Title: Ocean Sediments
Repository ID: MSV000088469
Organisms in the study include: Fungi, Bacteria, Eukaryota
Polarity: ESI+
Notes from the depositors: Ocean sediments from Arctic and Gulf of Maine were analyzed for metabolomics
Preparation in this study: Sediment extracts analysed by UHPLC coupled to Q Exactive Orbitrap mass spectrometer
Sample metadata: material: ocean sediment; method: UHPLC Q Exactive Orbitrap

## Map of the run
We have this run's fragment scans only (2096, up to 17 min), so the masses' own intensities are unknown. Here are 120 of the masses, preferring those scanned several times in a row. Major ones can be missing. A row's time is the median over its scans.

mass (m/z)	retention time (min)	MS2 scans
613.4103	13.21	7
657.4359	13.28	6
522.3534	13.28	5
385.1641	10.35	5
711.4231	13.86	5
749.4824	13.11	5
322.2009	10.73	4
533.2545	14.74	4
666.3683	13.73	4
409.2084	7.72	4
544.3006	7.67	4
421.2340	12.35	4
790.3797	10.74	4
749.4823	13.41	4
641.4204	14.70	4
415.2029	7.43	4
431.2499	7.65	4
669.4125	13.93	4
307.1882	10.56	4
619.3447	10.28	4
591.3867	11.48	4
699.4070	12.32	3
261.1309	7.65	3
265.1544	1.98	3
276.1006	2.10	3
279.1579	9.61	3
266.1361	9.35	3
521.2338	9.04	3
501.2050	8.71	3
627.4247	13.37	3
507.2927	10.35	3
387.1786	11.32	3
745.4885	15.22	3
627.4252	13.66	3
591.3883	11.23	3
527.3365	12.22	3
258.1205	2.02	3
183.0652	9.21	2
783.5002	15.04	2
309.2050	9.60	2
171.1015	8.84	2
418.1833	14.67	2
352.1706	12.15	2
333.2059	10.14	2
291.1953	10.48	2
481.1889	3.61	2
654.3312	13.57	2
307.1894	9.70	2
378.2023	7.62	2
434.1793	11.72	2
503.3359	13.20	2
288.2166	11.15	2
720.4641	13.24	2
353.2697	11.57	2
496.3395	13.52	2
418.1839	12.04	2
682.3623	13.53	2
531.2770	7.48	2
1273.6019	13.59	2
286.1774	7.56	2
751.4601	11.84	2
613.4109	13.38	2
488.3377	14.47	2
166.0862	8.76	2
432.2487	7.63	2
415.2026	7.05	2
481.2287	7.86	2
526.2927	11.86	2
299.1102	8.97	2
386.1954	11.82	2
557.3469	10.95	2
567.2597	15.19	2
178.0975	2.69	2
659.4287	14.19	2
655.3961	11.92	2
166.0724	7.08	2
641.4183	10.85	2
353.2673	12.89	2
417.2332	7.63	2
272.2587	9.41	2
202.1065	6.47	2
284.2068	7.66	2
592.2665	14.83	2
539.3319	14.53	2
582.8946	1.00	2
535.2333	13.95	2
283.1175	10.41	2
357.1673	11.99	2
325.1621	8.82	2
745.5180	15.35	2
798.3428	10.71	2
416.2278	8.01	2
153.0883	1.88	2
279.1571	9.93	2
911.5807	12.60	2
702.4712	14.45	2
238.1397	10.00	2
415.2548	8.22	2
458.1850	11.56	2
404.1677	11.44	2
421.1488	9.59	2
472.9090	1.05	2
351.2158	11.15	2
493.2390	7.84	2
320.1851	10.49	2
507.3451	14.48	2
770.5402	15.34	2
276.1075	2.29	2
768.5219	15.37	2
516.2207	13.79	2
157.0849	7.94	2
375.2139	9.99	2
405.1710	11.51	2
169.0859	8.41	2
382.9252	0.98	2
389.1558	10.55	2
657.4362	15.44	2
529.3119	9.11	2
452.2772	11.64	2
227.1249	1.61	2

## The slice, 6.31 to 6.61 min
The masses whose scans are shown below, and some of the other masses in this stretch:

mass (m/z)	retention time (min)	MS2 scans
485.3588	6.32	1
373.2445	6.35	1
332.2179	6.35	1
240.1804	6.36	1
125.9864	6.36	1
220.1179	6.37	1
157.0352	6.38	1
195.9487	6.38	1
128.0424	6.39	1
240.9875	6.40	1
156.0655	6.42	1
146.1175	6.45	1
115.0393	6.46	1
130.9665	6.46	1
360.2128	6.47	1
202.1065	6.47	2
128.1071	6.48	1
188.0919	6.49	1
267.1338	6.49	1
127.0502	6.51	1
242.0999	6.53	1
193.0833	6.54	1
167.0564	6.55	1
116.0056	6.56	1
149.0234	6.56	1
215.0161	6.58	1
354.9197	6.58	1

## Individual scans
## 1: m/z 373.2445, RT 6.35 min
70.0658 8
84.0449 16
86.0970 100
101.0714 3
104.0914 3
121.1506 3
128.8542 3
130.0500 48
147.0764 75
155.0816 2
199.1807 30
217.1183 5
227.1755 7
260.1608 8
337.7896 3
C17H33N4O5+; most likely C17H32N4O5 as [M+H]+. No structure assigned. (p = 0.99). Class: Polypeptides.
Candidates for C17H32N4O5 [M+H]+, with the chance of each:
Leu-Leu-Gln, CC(C)CC(N)C(=O)NC(CC(C)C)C(=O)NC(CCC(N)=O)C(=O)O 0.12
Ile-Ile-Gln, CCC(C)C(N)C(=O)NC(C(=O)NC(CCC(N)=O)C(=O)O)C(C)CC 0.09
Leu-Ile-Gln, CCC(C)C(NC(=O)C(N)CC(C)C)C(=O)NC(CCC(N)=O)C(=O)O 0.08
Ile-Leu-Gln, CCC(C)C(N)C(=O)NC(CC(C)C)C(=O)NC(CCC(N)=O)C(=O)O 0.07
other 0.64
Fragment ions:
70.0658 C4H8N+
84.0449 C4H6NO+
86.0970 C5H12N+
130.0500 C5H8NO3+
147.0764 C5H11N2O3+
199.1807 C11H23N2O+ (loss of C6H10N2O4)
217.1183 C9H17N2O4+ (loss of C8H16N2O)
227.1755 C12H23N2O2+ (loss of C5H10N2O3)
260.1608 C11H22N3O4+ (loss of C6H11NO)

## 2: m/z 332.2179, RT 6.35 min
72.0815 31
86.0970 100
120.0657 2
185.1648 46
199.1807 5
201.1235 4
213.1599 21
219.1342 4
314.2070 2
C15H30N3O5+; most likely C15H29N3O5 as [M+H]+. No structure assigned. (p = 0.97). Class: Polypeptides.
Candidates for C15H29N3O5 [M+H]+, with the chance of each:
Ile-Ile-Ser, CCC(C)C(N)C(=O)NC(C(=O)NC(CO)C(=O)O)C(C)CC 0.09
Ile-Leu-Ser, CCC(C)C(N)C(=O)NC(CC(C)C)C(=O)NC(CO)C(=O)O 0.08
Leu-Ile-Ser, CCC(C)C(NC(=O)C(N)CC(C)C)C(=O)NC(CO)C(=O)O 0.07
Leu-Leu-Ser, CC(C)CC(N)C(=O)NC(CC(C)C)C(=O)NC(CO)C(=O)O 0.05
other 0.71
Fragment ions:
72.0815 C4H10N+
86.0970 C5H12N+
185.1648 C10H21N2O+ (loss of C5H9NO4)
199.1807 C11H23N2O+ (loss of C4H7NO4)
213.1599 C11H21N2O2+ (loss of C4H9NO3)
219.1342 C9H19N2O4+ (loss of C6H11NO)

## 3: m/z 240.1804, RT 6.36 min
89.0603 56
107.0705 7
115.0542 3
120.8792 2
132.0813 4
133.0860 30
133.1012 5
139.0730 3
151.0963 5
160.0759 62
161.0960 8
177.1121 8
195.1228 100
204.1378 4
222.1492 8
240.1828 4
C10H26NO5+; most likely C10H22O5 as [M+NH4]+. No structure assigned. (p = 0.92). Class: Organooxygen compounds.
Candidates for C10H22O5 [M+NH4]+, with the chance of each:
3,6,9,12-Tetraoxatetradecan-1-ol, CCOCCOCCOCCOCCO 0.51
other 0.49
Fragment ions:
89.0603 C4H9O2+
107.0705 C4H11O3+ (loss of C6H15NO2)
151.0963 C6H15O4+ (loss of C4H11NO)
177.1121 C8H17O4+
195.1228 C8H19O5+ (loss of C2H7N)
240.1828 C10H26NO5+ precursor

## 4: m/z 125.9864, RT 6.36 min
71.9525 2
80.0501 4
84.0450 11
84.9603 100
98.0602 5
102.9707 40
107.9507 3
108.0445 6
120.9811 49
Probably not a sample metabolite as such: calcium adduct ion, CaC3H4NO2+. (p = 0.65)

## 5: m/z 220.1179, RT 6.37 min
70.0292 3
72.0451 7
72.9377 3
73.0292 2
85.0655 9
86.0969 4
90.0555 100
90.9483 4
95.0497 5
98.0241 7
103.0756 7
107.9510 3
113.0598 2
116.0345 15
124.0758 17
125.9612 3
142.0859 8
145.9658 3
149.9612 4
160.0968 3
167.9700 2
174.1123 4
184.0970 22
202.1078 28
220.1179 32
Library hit: pantothenic acid; C9H17NO5; [M+H]+; OCC(C)(C)C(O)C(=O)NCCC(=O)O. Compound class: Organic oxygen compounds / Organooxygen compounds.
Fragment ions:
70.0292 C3H4NO+ (loss of C6H14O4)
72.0451 C3H6NO+ (loss of C6H12O4)
73.0292 C3H5O2+ (loss of C6H13NO3)
85.0655 C5H9O+ (loss of C4H9NO4)
86.0969 C5H12N+ (loss of C4H6O5)
90.0555 C3H8NO2+ (loss of C6H10O3)
95.0497 C6H7O+
98.0241 C4H4NO2+
103.0756 C5H11O2+ (loss of C4H7NO3)
113.0598 C6H9O2+ (loss of C3H9NO3)
116.0345 C4H6NO3+ (loss of C5H12O2)
124.0758 C7H10NO+
142.0859 C7H12NO2+ (loss of C2H6O3)
160.0968 C7H14NO3+ (loss of C2H4O2)
174.1123 C8H16NO3+ (loss of CH2O2)
184.0970 C9H14NO3+ (loss of 2 H2O)
202.1078 C9H16NO4+ (loss of H2O)
220.1179 C9H18NO5+ precursor

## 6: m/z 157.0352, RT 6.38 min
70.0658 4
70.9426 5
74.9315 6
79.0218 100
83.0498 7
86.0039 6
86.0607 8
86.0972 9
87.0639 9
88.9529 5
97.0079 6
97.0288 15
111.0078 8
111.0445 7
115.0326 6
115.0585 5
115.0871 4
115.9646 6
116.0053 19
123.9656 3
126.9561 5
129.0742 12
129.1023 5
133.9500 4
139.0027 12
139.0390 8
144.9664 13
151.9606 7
Ion formula probably C4H13O2S2+. This spectrum alone may not be enough to confirm it. (p = 0.83).
Fragment ions:
79.0218 C2H7OS+ (loss of C2H6OS)

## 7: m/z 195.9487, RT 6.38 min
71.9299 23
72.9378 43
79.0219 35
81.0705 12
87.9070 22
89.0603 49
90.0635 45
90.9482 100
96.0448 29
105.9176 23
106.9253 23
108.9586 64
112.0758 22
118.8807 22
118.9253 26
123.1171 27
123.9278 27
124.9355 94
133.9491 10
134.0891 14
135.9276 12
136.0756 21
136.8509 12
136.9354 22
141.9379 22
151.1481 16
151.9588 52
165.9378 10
Likely inorganic or metal-containing ion. (p = 0.80)

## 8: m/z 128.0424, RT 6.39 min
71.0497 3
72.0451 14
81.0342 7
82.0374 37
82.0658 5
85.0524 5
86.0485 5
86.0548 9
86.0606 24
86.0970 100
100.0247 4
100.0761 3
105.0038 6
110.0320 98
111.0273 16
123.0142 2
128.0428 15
Neutral losses: H2O to 110.0320, CH2O2 to 82.0374. Low-mass fragments fit 82.0658 C5H8N+.

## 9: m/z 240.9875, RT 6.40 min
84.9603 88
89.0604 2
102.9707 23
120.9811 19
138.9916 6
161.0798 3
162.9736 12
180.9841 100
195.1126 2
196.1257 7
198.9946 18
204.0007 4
Likely inorganic or metal-containing ion. (p = 0.80)

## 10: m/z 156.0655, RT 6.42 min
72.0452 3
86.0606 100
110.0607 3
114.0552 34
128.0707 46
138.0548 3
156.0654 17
Ion formula C7H10NO3+; adduct and structure open. (p = 1.00).
Fragment ions:
86.0606 C4H8NO+ (loss of C3H2O2)
114.0552 C5H8NO2+ (loss of C2H2O)
128.0707 C6H10NO2+ (loss of CO)
156.0654 C7H10NO3+ precursor

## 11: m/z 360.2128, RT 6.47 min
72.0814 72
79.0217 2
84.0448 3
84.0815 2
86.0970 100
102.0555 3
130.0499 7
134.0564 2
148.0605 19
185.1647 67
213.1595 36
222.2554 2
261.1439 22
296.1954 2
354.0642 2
[M+H]+ of C16H29N3O6; a weak lead is Ile-Val-Glu, CCC(C)C(N)C(=O)NC(C(=O)NC(CCC(=O)O)C(=O)O)C(C)C or something close to it. (p = 0.52). Class: Polypeptides.
Candidates for C16H29N3O6 [M+H]+, with the chance of each:
Ile-Val-Glu, CCC(C)C(N)C(=O)NC(C(=O)NC(CCC(=O)O)C(=O)O)C(C)C 0.38
Leu-Val-Glu, CC(C)CC(N)C(=O)NC(C(=O)NC(CCC(=O)O)C(=O)O)C(C)C 0.06
Val-Ile-Glu, CCC(C)C(NC(=O)C(N)C(C)C)C(=O)NC(CCC(=O)O)C(=O)O 0.04
other 0.52
Fragment ions:
72.0814 C4H10N+
86.0970 C5H12N+
130.0499 C5H8NO3+
148.0605 C5H10NO4+
185.1647 C10H21N2O+ (loss of C6H9NO5)
213.1595 C11H21N2O2+ (loss of C5H9NO4)

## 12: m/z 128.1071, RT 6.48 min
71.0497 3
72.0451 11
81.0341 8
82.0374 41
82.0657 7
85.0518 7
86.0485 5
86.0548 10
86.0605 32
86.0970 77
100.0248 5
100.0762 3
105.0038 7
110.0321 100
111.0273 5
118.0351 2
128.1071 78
Ion formula probably C7H14NO+.

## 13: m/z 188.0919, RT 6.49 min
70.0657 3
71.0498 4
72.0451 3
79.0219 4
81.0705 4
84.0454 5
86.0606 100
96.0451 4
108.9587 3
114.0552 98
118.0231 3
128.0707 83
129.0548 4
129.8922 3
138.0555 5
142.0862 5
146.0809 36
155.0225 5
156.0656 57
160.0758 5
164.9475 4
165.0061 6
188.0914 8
C8H14NO4+; most likely C8H13NO4 as [M+H]+. No structure assigned. (p = 0.86).
Candidates for C8H13NO4 [M+H]+, with the chance of each:
methyl (2S,4R)-1-acetyl-4-hydroxypyrrolidine-2-carboxylate, COC(=O)C1CC(O)CN1C(C)=O 0.09
methyl (Z)-2-acetamido-4-methoxybut-2-enoate, COCC=C(NC(C)=O)C(=O)OC 0.06
other 0.85
Fragment ions:
71.0498 C4H7O+ (loss of C4H7NO3)
84.0454 C4H6NO+ (loss of C4H8O3)
86.0606 C4H8NO+ (loss of C4H6O3)
96.0451 C5H6NO+ (loss of C3H8O3)
114.0552 C5H8NO2+ (loss of C3H6O2)
128.0707 C6H10NO2+ (loss of C2H4O2)
138.0555 C7H8NO2+
142.0862 C7H12NO2+ (loss of CH2O2)
146.0809 C6H12NO3+ (loss of C2H2O)
156.0656 C7H10NO3+ (loss of CH4O)
188.0914 C8H14NO4+ precursor

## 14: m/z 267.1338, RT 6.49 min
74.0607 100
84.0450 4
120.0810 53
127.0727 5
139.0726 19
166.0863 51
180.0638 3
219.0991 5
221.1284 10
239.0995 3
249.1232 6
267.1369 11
[M+H]+ of C13H18N2O4. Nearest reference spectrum H-Thr-Phe-OH, NC(C(=O)NC(Cc1ccccc1)C(=O)O)C(C)O; the fit is partial, so an isomer is as likely. Class: Carboxylic acids and derivatives.
Fragment ions:
74.0607 C3H8NO+ (loss of C10H11NO3)
84.0450 C4H6NO+ (loss of C9H13NO3)
120.0810 C8H10N+ (loss of C5H9NO4)
166.0863 C9H12NO2+ (loss of C4H7NO2)
221.1284 C12H17N2O2+ (loss of CH2O2)
249.1232 C13H17N2O3+ (loss of H2O)
267.1369 C13H19N2O4+ precursor

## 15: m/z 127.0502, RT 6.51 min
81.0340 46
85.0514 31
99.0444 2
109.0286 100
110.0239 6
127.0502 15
C5H7N2O2+; most likely C5H6N2O2 as [M+H]+. No structure assigned.

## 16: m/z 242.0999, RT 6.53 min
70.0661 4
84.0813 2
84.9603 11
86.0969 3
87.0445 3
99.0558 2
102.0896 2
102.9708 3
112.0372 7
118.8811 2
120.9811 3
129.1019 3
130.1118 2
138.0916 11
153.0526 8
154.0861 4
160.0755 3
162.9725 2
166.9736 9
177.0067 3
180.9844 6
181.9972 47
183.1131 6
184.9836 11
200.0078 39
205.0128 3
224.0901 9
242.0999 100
Ion formula C9H17NNaO5+; adduct and structure open. This scan alone may not settle the call.

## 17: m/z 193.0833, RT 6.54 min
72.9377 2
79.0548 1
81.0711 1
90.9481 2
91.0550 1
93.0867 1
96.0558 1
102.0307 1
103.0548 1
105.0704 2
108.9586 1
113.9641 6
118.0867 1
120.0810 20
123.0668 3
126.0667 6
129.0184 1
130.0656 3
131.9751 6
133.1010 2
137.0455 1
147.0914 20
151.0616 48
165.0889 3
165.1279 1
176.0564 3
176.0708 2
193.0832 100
Ion formula probably C7H9N6O+. (p = 0.51).
Fragment ions:
123.0668 C5H7N4+ (loss of C2H2N2O)
126.0667 C5H8N3O+ (loss of C2HN3)
151.0616 C6H7N4O+ (loss of CH2N2)
165.0889 C6H9N6+ (loss of CO)
176.0564 C7H6N5O+ (loss of NH3)
193.0832 C7H9N6O+ precursor

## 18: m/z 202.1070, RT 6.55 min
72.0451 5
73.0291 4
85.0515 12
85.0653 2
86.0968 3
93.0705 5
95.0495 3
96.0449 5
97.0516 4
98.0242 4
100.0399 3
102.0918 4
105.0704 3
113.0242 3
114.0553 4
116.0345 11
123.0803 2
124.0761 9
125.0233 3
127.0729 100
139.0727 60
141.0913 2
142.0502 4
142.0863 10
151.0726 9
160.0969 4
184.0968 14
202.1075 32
Ion formula C9H16NO4+; adduct and structure open. Another ion of the same compound would help confirm this. Some main peaks are unassigned, so the spectrum may be mixed.

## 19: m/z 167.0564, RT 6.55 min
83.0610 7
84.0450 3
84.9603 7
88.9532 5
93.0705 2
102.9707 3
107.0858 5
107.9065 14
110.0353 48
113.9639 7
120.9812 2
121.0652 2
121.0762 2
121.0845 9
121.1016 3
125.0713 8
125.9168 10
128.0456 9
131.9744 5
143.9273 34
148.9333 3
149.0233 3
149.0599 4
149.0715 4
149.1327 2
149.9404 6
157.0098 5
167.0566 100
C6H7N4O2+; most likely C6H6N4O2 as [M+H]+. No structure assigned.

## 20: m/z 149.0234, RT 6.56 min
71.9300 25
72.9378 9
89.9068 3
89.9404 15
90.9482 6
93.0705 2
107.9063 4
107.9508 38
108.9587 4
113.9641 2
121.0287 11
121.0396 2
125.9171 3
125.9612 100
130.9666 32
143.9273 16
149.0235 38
Likely inorganic or metal-containing ion. (p = 0.80)

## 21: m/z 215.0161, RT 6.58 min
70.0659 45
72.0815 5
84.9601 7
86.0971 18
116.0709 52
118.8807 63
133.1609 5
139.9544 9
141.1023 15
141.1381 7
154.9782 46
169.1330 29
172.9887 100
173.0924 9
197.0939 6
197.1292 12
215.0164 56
Unassigned.

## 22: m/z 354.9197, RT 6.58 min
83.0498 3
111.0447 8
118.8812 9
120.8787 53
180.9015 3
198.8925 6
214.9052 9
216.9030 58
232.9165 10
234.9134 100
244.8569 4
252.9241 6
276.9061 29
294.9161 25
Likely inorganic or metal-containing ion. (p = 0.80)

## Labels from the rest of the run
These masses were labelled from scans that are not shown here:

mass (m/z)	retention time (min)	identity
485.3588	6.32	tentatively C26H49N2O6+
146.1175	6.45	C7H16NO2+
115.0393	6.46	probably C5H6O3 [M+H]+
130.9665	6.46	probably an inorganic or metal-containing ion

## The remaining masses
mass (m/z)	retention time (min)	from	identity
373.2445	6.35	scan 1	probably C17H32N4O5 [M+H]+
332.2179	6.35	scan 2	probably C15H29N3O5 [M+H]+
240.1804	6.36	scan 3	probably C10H22O5 [M+NH4]+
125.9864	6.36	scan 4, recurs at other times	probably a calcium adduct ion (perhaps background, or a peak's tail)
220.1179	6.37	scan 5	putatively pantothenic acid, C9H17NO5 [M+H]+
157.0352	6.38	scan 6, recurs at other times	tentatively C4H13O2S2+ (perhaps background, or a peak's tail)
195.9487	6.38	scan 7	probably an inorganic or metal-containing ion
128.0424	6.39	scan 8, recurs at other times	unknown (perhaps background, or a peak's tail)
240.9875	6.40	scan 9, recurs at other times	probably an inorganic or metal-containing ion (perhaps background, or a peak's tail)
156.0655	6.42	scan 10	C7H10NO3+
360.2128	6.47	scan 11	tentatively Ile-Val-Glu or an isomer, C16H29N3O6 [M+H]+
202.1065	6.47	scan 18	probably C9H16NO4+ (the spectrum may be mixed)
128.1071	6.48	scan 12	tentatively C7H14NO+
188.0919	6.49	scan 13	probably C8H13NO4 [M+H]+
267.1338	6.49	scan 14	tentatively H-Thr-Phe-OH or an isomer, C13H18N2O4 [M+H]+
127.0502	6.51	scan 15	probably C5H6N2O2 [M+H]+
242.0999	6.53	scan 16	probably C9H17NNaO5+
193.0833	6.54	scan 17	tentatively C7H9N6O+
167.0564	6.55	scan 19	probably C6H6N4O2 [M+H]+
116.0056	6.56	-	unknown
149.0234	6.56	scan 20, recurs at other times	probably an inorganic or metal-containing ion (perhaps background, or a peak's tail)
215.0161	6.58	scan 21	unknown
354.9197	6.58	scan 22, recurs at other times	probably an inorganic or metal-containing ion (perhaps background, or a peak's tail)